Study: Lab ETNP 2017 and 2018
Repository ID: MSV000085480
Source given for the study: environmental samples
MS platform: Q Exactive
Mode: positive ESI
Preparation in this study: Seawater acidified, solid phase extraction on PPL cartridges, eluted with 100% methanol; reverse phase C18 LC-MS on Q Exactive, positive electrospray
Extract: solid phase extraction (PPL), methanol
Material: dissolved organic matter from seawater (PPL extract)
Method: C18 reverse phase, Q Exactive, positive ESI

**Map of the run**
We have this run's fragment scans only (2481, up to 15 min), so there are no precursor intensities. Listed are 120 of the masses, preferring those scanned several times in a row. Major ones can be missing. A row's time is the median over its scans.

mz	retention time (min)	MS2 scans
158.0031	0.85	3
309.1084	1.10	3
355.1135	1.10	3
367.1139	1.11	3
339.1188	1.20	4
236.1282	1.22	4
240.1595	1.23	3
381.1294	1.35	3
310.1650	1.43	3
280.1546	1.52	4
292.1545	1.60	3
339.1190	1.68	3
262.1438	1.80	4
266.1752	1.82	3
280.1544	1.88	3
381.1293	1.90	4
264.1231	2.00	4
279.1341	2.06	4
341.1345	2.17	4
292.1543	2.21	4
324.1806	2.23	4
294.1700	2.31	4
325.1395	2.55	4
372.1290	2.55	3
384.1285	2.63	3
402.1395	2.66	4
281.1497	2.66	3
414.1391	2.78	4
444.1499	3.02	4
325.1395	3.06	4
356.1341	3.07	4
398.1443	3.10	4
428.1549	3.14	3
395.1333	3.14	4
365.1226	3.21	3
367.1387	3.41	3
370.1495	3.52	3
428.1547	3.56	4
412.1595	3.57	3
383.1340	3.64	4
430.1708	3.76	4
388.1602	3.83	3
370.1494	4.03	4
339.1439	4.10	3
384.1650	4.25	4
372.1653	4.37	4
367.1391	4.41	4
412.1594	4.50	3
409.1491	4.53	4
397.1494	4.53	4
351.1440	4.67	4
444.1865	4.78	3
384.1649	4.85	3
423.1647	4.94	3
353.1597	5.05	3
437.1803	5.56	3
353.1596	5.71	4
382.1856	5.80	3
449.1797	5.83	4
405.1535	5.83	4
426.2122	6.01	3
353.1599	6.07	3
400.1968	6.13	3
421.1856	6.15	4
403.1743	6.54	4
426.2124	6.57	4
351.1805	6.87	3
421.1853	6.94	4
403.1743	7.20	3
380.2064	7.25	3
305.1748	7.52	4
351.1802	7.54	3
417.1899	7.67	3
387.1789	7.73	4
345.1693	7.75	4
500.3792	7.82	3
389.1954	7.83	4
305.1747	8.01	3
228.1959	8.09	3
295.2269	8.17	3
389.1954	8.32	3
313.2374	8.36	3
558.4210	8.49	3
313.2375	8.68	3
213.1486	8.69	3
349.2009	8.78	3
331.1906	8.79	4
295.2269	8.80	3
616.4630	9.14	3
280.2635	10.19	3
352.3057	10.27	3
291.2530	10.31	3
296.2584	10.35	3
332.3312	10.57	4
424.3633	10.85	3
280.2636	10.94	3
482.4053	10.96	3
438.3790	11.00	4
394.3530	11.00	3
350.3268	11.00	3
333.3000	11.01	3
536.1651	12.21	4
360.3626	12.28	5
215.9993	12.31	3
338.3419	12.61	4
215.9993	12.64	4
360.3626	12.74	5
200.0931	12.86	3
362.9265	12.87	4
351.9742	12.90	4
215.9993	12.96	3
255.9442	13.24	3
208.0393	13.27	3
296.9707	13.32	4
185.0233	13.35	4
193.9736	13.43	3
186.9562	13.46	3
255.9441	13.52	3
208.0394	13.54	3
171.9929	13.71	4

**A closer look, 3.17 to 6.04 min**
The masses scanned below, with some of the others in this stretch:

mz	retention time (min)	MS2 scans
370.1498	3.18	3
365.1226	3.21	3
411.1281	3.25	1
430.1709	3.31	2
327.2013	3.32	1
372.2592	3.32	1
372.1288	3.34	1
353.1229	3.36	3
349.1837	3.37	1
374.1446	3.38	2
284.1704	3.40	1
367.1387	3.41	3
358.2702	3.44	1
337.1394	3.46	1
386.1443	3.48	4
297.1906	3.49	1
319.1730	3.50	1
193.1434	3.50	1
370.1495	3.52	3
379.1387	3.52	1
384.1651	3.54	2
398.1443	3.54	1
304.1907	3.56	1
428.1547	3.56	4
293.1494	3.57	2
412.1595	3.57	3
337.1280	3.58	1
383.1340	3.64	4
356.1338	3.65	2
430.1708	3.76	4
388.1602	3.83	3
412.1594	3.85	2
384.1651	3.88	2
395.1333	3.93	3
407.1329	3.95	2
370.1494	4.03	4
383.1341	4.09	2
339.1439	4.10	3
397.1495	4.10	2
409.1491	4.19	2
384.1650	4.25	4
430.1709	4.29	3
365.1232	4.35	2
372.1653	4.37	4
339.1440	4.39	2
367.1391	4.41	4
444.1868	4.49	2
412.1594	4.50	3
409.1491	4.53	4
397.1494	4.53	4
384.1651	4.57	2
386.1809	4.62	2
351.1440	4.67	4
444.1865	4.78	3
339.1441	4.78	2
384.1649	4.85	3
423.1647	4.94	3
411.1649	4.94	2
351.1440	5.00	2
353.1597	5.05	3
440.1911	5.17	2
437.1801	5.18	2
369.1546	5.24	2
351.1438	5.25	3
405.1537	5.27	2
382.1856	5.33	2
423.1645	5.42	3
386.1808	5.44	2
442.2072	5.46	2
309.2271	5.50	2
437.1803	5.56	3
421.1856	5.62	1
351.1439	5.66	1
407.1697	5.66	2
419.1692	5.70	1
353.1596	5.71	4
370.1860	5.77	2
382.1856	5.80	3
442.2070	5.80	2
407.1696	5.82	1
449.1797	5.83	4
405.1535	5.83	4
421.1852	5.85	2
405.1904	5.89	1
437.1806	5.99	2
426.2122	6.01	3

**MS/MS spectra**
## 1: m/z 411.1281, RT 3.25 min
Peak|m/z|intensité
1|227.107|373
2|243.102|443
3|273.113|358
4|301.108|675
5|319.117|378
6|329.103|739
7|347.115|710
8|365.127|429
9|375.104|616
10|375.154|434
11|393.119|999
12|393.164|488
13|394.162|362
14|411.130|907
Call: Ion C19H23O10+, likely [M+H]+ of C19H22O10; structure open. Confidence 0.85.
Peak formulas, by exact mass:
  227.107 C15H15O2+
  243.102 C15H15O3+
  273.113 C16H17O4+
  301.108 C17H17O5+
  319.117 C17H19O6+ (C2H4O4 lost)
  329.103 C18H17O6+
  393.119 C19H21O9+ (H2O lost)
  411.130 C19H23O10+ (precursor)

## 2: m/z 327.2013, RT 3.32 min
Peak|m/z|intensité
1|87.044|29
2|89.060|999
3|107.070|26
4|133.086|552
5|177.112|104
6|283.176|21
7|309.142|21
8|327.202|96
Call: Likely heptaethylene glycol, OCCOCCOCCOCCOCCOCCOCCO or a close isomer (C14H30O8, [M+H]+). Confidence 0.70.
Peak formulas, by exact mass:
  89.060 C4H9O2+
  133.086 C6H13O3+
  177.112 C8H17O4+
  327.202 C14H31O8+ (precursor)
Possible structures for C14H30O8 [M+H]+ (probability):
  heptaethylene glycol, OCCOCCOCCOCCOCCOCCOCCO 0.14
  something else 0.86

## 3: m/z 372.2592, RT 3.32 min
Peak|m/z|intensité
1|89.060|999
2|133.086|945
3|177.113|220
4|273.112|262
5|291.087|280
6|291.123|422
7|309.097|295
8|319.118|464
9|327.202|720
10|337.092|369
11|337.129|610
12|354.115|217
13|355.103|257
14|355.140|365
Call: Ion formula probably C16H38NO8+. This scan alone may not settle the call. Much of the strong signal is not assigned to this ion.

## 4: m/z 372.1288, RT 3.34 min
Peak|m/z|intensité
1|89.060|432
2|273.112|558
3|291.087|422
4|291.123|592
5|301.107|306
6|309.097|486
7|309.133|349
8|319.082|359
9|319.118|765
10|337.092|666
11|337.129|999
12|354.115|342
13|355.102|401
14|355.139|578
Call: Ion formula C16H22NO9+; adduct and structure open. Confidence 1.00.
Peak formulas, by exact mass:
  89.060 C4H9O2+
  291.087 C15H15O6+
  309.097 C15H17O7+ (CH5NO2 lost)
  319.082 C16H15O7+ (2 H2O + NH3 lost)
  337.092 C16H17O8+ (H2O + NH3 lost)
  355.102 C16H19O9+ (NH3 lost)

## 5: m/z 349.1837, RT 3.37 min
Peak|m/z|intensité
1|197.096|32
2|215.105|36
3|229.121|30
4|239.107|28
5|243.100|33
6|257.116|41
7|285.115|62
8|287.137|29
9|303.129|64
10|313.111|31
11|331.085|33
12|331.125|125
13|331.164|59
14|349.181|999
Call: Elutes with scan 2, and the two masses fit one molecule, C14H30O8, as [M+H]+ there and [M+Na]+ here. Going by this scan only: Not annotated.

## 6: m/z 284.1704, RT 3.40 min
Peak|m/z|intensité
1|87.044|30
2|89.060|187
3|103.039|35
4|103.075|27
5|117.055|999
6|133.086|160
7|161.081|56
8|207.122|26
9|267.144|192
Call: Tentatively COC(=O)COCCOCCOCCOCCO (C11H22O7, [M+NH4]+). Confidence 0.69. Class: Carboxylic acids and derivatives.
Peak formulas, by exact mass:
  89.060 C4H9O2+
  117.055 C5H9O3+
  133.086 C6H13O3+
  267.144 C11H23O7+ (NH3 lost)
Possible structures for C11H22O7 [M+NH4]+ (probability):
  COC(=O)COCCOCCOCCOCCO 0.69
  something else 0.31

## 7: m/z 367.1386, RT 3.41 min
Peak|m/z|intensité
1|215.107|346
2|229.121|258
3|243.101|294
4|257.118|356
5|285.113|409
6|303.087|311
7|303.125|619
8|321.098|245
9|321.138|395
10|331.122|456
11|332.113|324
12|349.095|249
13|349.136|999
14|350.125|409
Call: Unknown.

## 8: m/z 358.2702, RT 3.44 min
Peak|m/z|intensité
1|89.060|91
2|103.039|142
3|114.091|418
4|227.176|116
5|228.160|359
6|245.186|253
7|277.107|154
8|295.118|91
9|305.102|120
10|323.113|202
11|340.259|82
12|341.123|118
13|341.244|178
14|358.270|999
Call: Tentatively 6-[6-(6-aminohexanoylamino)hexanoylamino]hexanoic acid, NCCCCCC(=O)NCCCCCC(=O)NCCCCCC(=O)O (C18H35N3O4, [M+H]+). Confidence 0.67.
Peak formulas, by exact mass:
  103.039 C4H7O3+
  114.091 C6H12NO+
  227.176 C12H23N2O2+
  228.160 C12H22NO3+
  245.186 C12H25N2O3+
  340.259 C18H34N3O3+ (H2O lost)
  341.244 C18H33N2O4+ (NH3 lost)
  358.270 C18H36N3O4+ (precursor)
Possible structures for C18H35N3O4 [M+H]+ (probability):
  6-[6-(6-aminohexanoylamino)hexanoylamino]hexanoic acid, NCCCCCC(=O)NCCCCCC(=O)NCCCCCC(=O)O 0.67
  something else 0.33

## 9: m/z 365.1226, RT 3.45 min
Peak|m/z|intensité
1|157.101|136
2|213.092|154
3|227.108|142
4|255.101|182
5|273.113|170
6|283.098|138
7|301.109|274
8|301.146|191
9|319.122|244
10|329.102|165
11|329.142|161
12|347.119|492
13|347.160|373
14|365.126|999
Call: Neutral losses: 2 H2O to 329.102. Low-mass fragments fit 157.101 C12H13+.

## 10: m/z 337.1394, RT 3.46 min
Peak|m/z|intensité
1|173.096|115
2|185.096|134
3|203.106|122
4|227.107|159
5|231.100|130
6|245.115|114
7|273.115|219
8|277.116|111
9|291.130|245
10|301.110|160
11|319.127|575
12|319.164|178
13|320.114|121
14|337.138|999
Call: Ion formula probably C16H21N2O6+. Confidence 0.90.
Peak formulas, by exact mass:
  173.096 C12H13O+
  185.096 C13H13O+
  227.107 C15H15O2+
  337.138 C16H21N2O6+ (precursor)

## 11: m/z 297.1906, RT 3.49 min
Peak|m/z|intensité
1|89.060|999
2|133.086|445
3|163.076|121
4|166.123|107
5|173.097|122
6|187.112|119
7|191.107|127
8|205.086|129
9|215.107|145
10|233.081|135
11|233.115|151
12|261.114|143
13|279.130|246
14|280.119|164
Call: Low-mass fragments fit 166.123 C10H16NO+, 133.086 C6H13O3+, 89.060 C4H9O2+. Possible markers: 133.086 (polyethylene glycol unit), 89.060 (polyethylene glycol unit).

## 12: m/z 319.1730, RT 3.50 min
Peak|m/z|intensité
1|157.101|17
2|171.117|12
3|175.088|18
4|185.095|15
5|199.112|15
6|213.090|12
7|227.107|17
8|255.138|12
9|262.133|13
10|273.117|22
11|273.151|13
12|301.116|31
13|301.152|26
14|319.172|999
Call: Ion formula C13H28NaO7+; adduct and structure open. This ion alone may not settle the call.

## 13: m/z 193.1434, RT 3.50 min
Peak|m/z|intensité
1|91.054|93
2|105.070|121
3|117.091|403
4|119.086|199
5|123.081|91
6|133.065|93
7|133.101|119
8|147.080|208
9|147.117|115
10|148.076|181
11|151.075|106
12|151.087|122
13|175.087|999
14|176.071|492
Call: Ion C9H21O4+, likely [M+H]+ of C9H20O4; structure open.

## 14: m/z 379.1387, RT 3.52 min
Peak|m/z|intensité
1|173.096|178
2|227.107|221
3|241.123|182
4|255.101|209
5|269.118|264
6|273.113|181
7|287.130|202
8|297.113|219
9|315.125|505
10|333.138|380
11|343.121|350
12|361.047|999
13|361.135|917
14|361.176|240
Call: Unassigned.

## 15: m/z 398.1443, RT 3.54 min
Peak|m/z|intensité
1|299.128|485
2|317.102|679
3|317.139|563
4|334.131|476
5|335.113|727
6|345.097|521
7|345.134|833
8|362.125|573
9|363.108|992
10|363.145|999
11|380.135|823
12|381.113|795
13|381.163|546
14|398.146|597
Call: Ion formula C18H24NO9+; adduct and structure open. Confidence 0.95.
Peak formulas, by exact mass:
  317.102 C17H17O6+
  335.113 C17H19O7+ (CH5NO2 lost)
  345.097 C18H17O7+ (2 H2O + NH3 lost)
  362.125 C18H20NO7+ (2 H2O lost)
  363.108 C18H19O8+ (H2O + NH3 lost)
  380.135 C18H22NO8+ (H2O lost)
  398.146 C18H24NO9+ (precursor)

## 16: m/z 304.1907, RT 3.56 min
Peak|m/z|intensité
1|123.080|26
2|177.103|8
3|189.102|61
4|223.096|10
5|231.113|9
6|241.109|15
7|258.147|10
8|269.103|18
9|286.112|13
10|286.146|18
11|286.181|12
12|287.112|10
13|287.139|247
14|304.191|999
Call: Ion formula probably C18H26NO3+. This ion alone may not settle the call.

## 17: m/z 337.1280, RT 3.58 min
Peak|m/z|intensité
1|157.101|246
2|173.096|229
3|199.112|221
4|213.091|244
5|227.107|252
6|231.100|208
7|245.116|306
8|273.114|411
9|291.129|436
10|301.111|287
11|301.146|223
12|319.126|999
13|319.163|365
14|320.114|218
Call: Low-mass fragments fit 157.101 C12H13+.

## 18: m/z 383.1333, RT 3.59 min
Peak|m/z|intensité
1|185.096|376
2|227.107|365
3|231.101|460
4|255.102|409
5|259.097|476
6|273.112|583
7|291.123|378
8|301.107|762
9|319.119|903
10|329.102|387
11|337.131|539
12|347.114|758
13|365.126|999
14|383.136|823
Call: Ion C18H23O9+, likely [M+H]+ of C18H22O9; structure open. Confidence 0.93.
Peak formulas, by exact mass:
  185.096 C13H13O+
  227.107 C15H15O2+
  231.101 C14H15O3+
  255.102 C16H15O3+
  259.097 C15H15O4+
  273.112 C16H17O4+
  291.123 C16H19O5+ (C2H4O4 lost)
  301.107 C17H17O5+
  319.119 C17H19O6+ (CH2O2 + H2O lost)
  329.102 C18H17O6+ (3 H2O lost)
  383.136 C18H23O9+ (precursor)

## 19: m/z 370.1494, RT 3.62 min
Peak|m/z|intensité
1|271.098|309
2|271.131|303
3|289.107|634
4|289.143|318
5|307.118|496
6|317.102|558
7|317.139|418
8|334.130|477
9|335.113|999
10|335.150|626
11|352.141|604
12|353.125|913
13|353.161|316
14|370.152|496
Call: Ion formula C17H24NO8+; adduct and structure open.

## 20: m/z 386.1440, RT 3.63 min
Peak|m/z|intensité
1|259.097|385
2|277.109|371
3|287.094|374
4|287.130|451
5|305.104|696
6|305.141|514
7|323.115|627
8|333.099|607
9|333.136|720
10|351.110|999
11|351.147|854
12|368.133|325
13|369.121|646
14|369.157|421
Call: Ion formula C17H24NO9+; adduct and structure open. This scan alone may not settle the call.

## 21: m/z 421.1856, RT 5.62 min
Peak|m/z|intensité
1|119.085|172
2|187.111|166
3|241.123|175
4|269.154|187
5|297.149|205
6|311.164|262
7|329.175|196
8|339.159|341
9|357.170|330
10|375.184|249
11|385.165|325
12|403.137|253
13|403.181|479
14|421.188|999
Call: Ion C22H29O8+, likely [M+H]+ of C22H28O8; structure open. Confidence 0.92.
Peak formulas, by exact mass:
  119.085 C9H11+
  187.111 C13H15O+
  241.123 C16H17O2+
  269.154 C18H21O2+
  297.149 C19H21O3+
  311.164 C20H23O3+
  329.175 C20H25O4+ (C2H4O4 lost)
  339.159 C21H23O4+
  357.170 C21H25O5+ (CH2O2 + H2O lost)
  385.165 C22H25O6+ (2 H2O lost)
  421.188 C22H29O8+ (precursor)

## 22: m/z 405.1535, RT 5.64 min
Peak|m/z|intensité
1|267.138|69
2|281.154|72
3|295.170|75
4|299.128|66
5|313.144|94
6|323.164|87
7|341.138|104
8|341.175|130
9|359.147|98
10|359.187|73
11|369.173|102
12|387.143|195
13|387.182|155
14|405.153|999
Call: Likely calcium adduct ion: CaC15H29N2O8+. Confidence 0.69.

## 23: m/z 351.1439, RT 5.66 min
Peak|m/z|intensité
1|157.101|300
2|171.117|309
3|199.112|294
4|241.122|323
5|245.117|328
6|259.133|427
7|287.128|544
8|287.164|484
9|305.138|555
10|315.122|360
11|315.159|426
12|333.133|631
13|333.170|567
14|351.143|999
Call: Ion C18H23O7+, likely [M+H]+ of C18H22O7; structure open. Confidence 0.88.
Peak formulas, by exact mass:
  157.101 C12H13+
  171.117 C13H15+
  199.112 C14H15O+
  241.122 C16H17O2+
  245.117 C15H17O3+
  259.133 C16H19O3+ (C2H4O4 lost)
  287.128 C17H19O4+ (CH2O2 + H2O lost)
  305.138 C17H21O5+ (CH2O2 lost)
  315.122 C18H19O5+ (2 H2O lost)
  333.133 C18H21O6+ (H2O lost)
  351.143 C18H23O7+ (precursor)

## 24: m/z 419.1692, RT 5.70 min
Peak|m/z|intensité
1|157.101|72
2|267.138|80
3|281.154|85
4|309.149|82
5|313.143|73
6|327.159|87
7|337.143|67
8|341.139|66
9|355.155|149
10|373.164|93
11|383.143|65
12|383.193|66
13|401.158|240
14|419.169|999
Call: Ion formula C22H27O8+; adduct and structure open. Confidence 0.93.
Peak formulas, by exact mass:
  157.101 C12H13+
  267.138 C18H19O2+
  281.154 C19H21O2+
  309.149 C20H21O3+
  313.143 C19H21O4+
  327.159 C20H23O4+ (C2H4O4 lost)
  337.143 C21H21O4+
  341.139 C20H21O5+ (C2H6O3 lost)
  355.155 C21H23O5+ (CH2O2 + H2O lost)
  373.164 C21H25O6+ (CH2O2 lost)
  419.169 C22H27O8+ (precursor)

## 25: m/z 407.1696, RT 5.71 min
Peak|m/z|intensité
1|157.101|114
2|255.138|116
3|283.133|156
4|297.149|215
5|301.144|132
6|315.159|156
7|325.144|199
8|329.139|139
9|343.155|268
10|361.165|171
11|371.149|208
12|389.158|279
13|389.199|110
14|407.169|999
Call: Ion C21H27O8+, likely [M+H]+ of C21H26O8; structure open. Confidence 0.84.
Peak formulas, by exact mass:
  157.101 C12H13+
  255.138 C17H19O2+
  283.133 C18H19O3+
  297.149 C19H21O3+
  301.144 C18H21O4+
  315.159 C19H23O4+ (C2H4O4 lost)
  325.144 C20H21O4+
  329.139 C19H21O5+ (C2H6O3 lost)
  343.155 C20H23O5+ (CH2O2 + H2O lost)
  361.165 C20H25O6+ (CH2O2 lost)
  371.149 C21H23O6+ (2 H2O lost)
  407.169 C21H27O8+ (precursor)

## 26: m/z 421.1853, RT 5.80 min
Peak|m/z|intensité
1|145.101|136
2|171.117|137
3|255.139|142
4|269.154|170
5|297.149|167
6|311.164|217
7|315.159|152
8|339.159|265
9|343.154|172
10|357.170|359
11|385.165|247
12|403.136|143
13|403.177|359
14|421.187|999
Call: Ion C22H29O8+, likely [M+H]+ of C22H28O8; structure open. Confidence 0.91.
Peak formulas, by exact mass:
  145.101 C11H13+
  171.117 C13H15+
  255.139 C17H19O2+
  269.154 C18H21O2+
  297.149 C19H21O3+
  311.164 C20H23O3+
  315.159 C19H23O4+
  339.159 C21H23O4+
  343.154 C20H23O5+ (C2H6O3 lost)
  357.170 C21H25O5+ (CH2O2 + H2O lost)
  385.165 C22H25O6+ (2 H2O lost)
  421.187 C22H29O8+ (precursor)

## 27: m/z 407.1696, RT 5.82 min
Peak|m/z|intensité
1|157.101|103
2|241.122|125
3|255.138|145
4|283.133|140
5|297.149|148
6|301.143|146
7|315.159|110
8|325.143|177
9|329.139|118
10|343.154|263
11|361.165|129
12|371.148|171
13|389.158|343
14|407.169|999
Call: Ion C21H27O8+, likely [M+H]+ of C21H26O8; structure open. Confidence 0.84.
Peak formulas, by exact mass:
  157.101 C12H13+
  241.122 C16H17O2+
  255.138 C17H19O2+
  283.133 C18H19O3+
  297.149 C19H21O3+
  301.143 C18H21O4+
  315.159 C19H23O4+ (C2H4O4 lost)
  325.143 C20H21O4+
  329.139 C19H21O5+ (C2H6O3 lost)
  343.154 C20H23O5+ (CH2O2 + H2O lost)
  361.165 C20H25O6+ (CH2O2 lost)
  407.169 C21H27O8+ (precursor)

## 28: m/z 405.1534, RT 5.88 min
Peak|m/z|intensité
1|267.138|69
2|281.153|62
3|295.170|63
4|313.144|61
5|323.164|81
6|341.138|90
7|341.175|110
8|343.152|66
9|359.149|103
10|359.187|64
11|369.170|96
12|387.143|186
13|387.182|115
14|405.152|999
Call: Likely metal adduct ion. Confidence 0.74.

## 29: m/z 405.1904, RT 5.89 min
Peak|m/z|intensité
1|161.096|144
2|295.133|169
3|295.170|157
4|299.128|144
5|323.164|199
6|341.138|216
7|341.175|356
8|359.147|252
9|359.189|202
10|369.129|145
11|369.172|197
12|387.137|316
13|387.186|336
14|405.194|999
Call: Ion C22H29O7+, likely [M+H]+ of C22H28O7; structure open. Confidence 0.79.
Peak formulas, by exact mass:
  161.096 C11H13O+
  295.133 C19H19O3+
  295.170 C20H23O2+
  299.128 C18H19O4+
  323.164 C21H23O3+
  341.138 C20H21O5+
  341.175 C21H25O4+ (CH2O2 + H2O lost)
  405.194 C22H29O7+ (precursor)

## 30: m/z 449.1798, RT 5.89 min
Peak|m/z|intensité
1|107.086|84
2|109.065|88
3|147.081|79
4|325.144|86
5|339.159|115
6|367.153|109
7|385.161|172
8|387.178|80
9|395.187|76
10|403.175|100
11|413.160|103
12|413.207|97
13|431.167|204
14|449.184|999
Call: Ion C23H29O9+, likely [M+H]+ of C23H28O9; structure open. This scan alone may not settle the call. Confidence 0.74.
Peak formulas, by exact mass:
  107.086 C8H11+
  109.065 C7H9O+
  147.081 C10H11O+
  325.144 C20H21O4+
  339.159 C21H23O4+
  367.153 C22H23O5+
  403.175 C22H27O7+ (CH2O2 lost)
  413.160 C23H25O7+ (2 H2O lost)
  449.184 C23H29O9+ (precursor)

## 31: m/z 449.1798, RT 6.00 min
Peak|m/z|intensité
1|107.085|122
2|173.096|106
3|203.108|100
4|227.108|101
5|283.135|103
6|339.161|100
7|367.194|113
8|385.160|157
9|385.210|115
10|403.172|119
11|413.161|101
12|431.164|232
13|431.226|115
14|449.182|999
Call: Ion formula C23H29O9+; adduct and structure open. This scan alone may not settle the call.

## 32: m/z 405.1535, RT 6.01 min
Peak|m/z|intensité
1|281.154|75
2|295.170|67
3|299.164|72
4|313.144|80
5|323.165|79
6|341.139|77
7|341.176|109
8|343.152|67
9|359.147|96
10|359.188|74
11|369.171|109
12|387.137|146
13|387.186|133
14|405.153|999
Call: Ion formula C21H25O8+; adduct and structure open. Possibly formed in the source. Confidence 0.96.
Peak formulas, by exact mass:
  281.154 C19H21O2+
  299.164 C19H23O3+
  313.144 C19H21O4+ (C2H4O4 lost)
  341.139 C20H21O5+ (CH2O2 + H2O lost)
  405.153 C21H25O8+ (precursor)

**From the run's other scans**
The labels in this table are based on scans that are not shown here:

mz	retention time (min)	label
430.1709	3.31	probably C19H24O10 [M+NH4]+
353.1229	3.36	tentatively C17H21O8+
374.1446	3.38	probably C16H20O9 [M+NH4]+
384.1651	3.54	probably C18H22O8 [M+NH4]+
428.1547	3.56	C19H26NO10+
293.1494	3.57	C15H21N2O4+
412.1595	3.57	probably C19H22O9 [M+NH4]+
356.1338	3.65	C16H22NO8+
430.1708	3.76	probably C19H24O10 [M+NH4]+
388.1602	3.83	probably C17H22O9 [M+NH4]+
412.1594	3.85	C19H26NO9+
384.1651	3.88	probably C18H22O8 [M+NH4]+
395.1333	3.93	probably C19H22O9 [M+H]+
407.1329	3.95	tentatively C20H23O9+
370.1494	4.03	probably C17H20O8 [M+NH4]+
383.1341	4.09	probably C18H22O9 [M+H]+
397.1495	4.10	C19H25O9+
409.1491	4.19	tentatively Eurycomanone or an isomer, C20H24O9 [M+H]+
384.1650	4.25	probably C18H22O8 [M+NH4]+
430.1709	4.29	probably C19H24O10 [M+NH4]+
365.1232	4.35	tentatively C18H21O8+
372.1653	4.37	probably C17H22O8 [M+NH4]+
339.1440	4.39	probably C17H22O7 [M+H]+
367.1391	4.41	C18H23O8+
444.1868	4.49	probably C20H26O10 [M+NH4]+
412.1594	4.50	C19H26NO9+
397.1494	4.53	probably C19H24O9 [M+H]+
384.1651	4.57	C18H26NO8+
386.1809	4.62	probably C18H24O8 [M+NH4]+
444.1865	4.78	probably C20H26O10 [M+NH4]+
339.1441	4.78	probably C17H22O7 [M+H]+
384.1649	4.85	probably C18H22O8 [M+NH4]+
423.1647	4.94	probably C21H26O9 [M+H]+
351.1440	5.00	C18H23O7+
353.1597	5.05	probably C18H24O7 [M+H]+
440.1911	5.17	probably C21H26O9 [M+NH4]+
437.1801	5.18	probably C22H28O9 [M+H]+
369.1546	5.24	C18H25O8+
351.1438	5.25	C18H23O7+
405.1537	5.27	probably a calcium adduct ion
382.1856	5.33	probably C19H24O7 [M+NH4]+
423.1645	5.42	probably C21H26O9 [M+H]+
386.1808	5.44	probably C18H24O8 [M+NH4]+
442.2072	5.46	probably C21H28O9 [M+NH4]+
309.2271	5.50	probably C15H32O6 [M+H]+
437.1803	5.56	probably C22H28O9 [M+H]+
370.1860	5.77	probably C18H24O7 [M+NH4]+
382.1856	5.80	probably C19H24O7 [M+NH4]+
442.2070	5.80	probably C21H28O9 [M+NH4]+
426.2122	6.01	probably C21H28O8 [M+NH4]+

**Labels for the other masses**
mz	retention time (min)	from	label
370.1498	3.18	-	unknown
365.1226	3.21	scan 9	unknown
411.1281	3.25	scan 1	probably C19H22O10 [M+H]+
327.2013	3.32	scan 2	likely heptaethylene glycol or an isomer, C14H30O8 [M+H]+, usually a lab contaminant
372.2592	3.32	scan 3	tentatively C16H38NO8+ (the spectrum may be mixed)
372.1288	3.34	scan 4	C16H22NO9+
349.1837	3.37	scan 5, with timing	probably [M+Na]+ of the molecule that gives 327.2013 (likely heptaethylene glycol or an isomer), usually a lab contaminant
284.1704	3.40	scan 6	tentatively COC(=O)COCCOCCOCCOCCO, C11H22O7 [M+NH4]+, usually a lab contaminant
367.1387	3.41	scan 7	unknown
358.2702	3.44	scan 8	tentatively 6-[6-(6-aminohexanoylamino)hexanoylamino]hexanoic acid, C18H35N3O4 [M+H]+, usually a lab contaminant
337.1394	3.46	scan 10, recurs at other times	tentatively C16H21N2O6+ (perhaps background, or a peak's tail)
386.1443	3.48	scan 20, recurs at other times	probably C17H24NO9+ (perhaps background, or a peak's tail)
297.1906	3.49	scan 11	unknown
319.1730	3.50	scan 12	probably C13H28NaO7+
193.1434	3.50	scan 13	probably C9H20O4 [M+H]+
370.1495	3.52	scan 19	probably C17H24NO8+
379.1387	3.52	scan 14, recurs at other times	unknown (perhaps background, or a peak's tail)
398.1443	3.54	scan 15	C18H24NO9+
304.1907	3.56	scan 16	tentatively C18H26NO3+
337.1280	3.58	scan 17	unknown
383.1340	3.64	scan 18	probably C18H22O9 [M+H]+
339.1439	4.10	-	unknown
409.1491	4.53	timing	probably [M+H-H2O]+ of the molecule that gives 444.1868 (C20H26O10)
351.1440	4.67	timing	probably [M+H-H2O]+ of the molecule that gives 386.1809 (C18H24O8)
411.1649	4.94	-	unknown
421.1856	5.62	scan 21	probably C22H28O8 [M+H]+
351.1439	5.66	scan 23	probably C18H22O7 [M+H]+
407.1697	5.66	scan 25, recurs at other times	probably C21H26O8 [M+H]+ (perhaps background, or a peak's tail)
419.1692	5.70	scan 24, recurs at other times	C22H27O8+ (perhaps background, or a peak's tail)
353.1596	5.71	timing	probably [M+H]+ of the molecule that gives 370.1860 (C18H24O7)
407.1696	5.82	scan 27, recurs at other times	probably C21H26O8 [M+H]+ (perhaps background, or a peak's tail)
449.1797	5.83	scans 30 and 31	probably C23H28O9 [M+H]+
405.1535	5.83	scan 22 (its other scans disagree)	probably a calcium adduct ion
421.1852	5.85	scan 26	probably C22H28O8 [M+H]+
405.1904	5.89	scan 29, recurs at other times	probably C22H28O7 [M+H]+ (perhaps background, or a peak's tail)
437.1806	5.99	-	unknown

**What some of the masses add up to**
- At 3.32 min, 2 masses probably come from one molecule, likely heptaethylene glycol or an isomer (C14H30O8), usually a lab contaminant: 327.2013 [M+H]+ and 349.1837 [M+Na]+.
- At 4.49 min, 2 masses probably come from one molecule, C20H26O10: 444.1868 [M+NH4]+ and 409.1491 [M+H-H2O]+.
- At 4.62 min, 2 masses probably come from one molecule, C18H24O8: 386.1809 [M+NH4]+ and 351.1440 [M+H-H2O]+.
- At 5.77 min, 2 masses probably come from one molecule, C18H24O7: 370.1860 [M+NH4]+ and 353.1596 [M+H]+.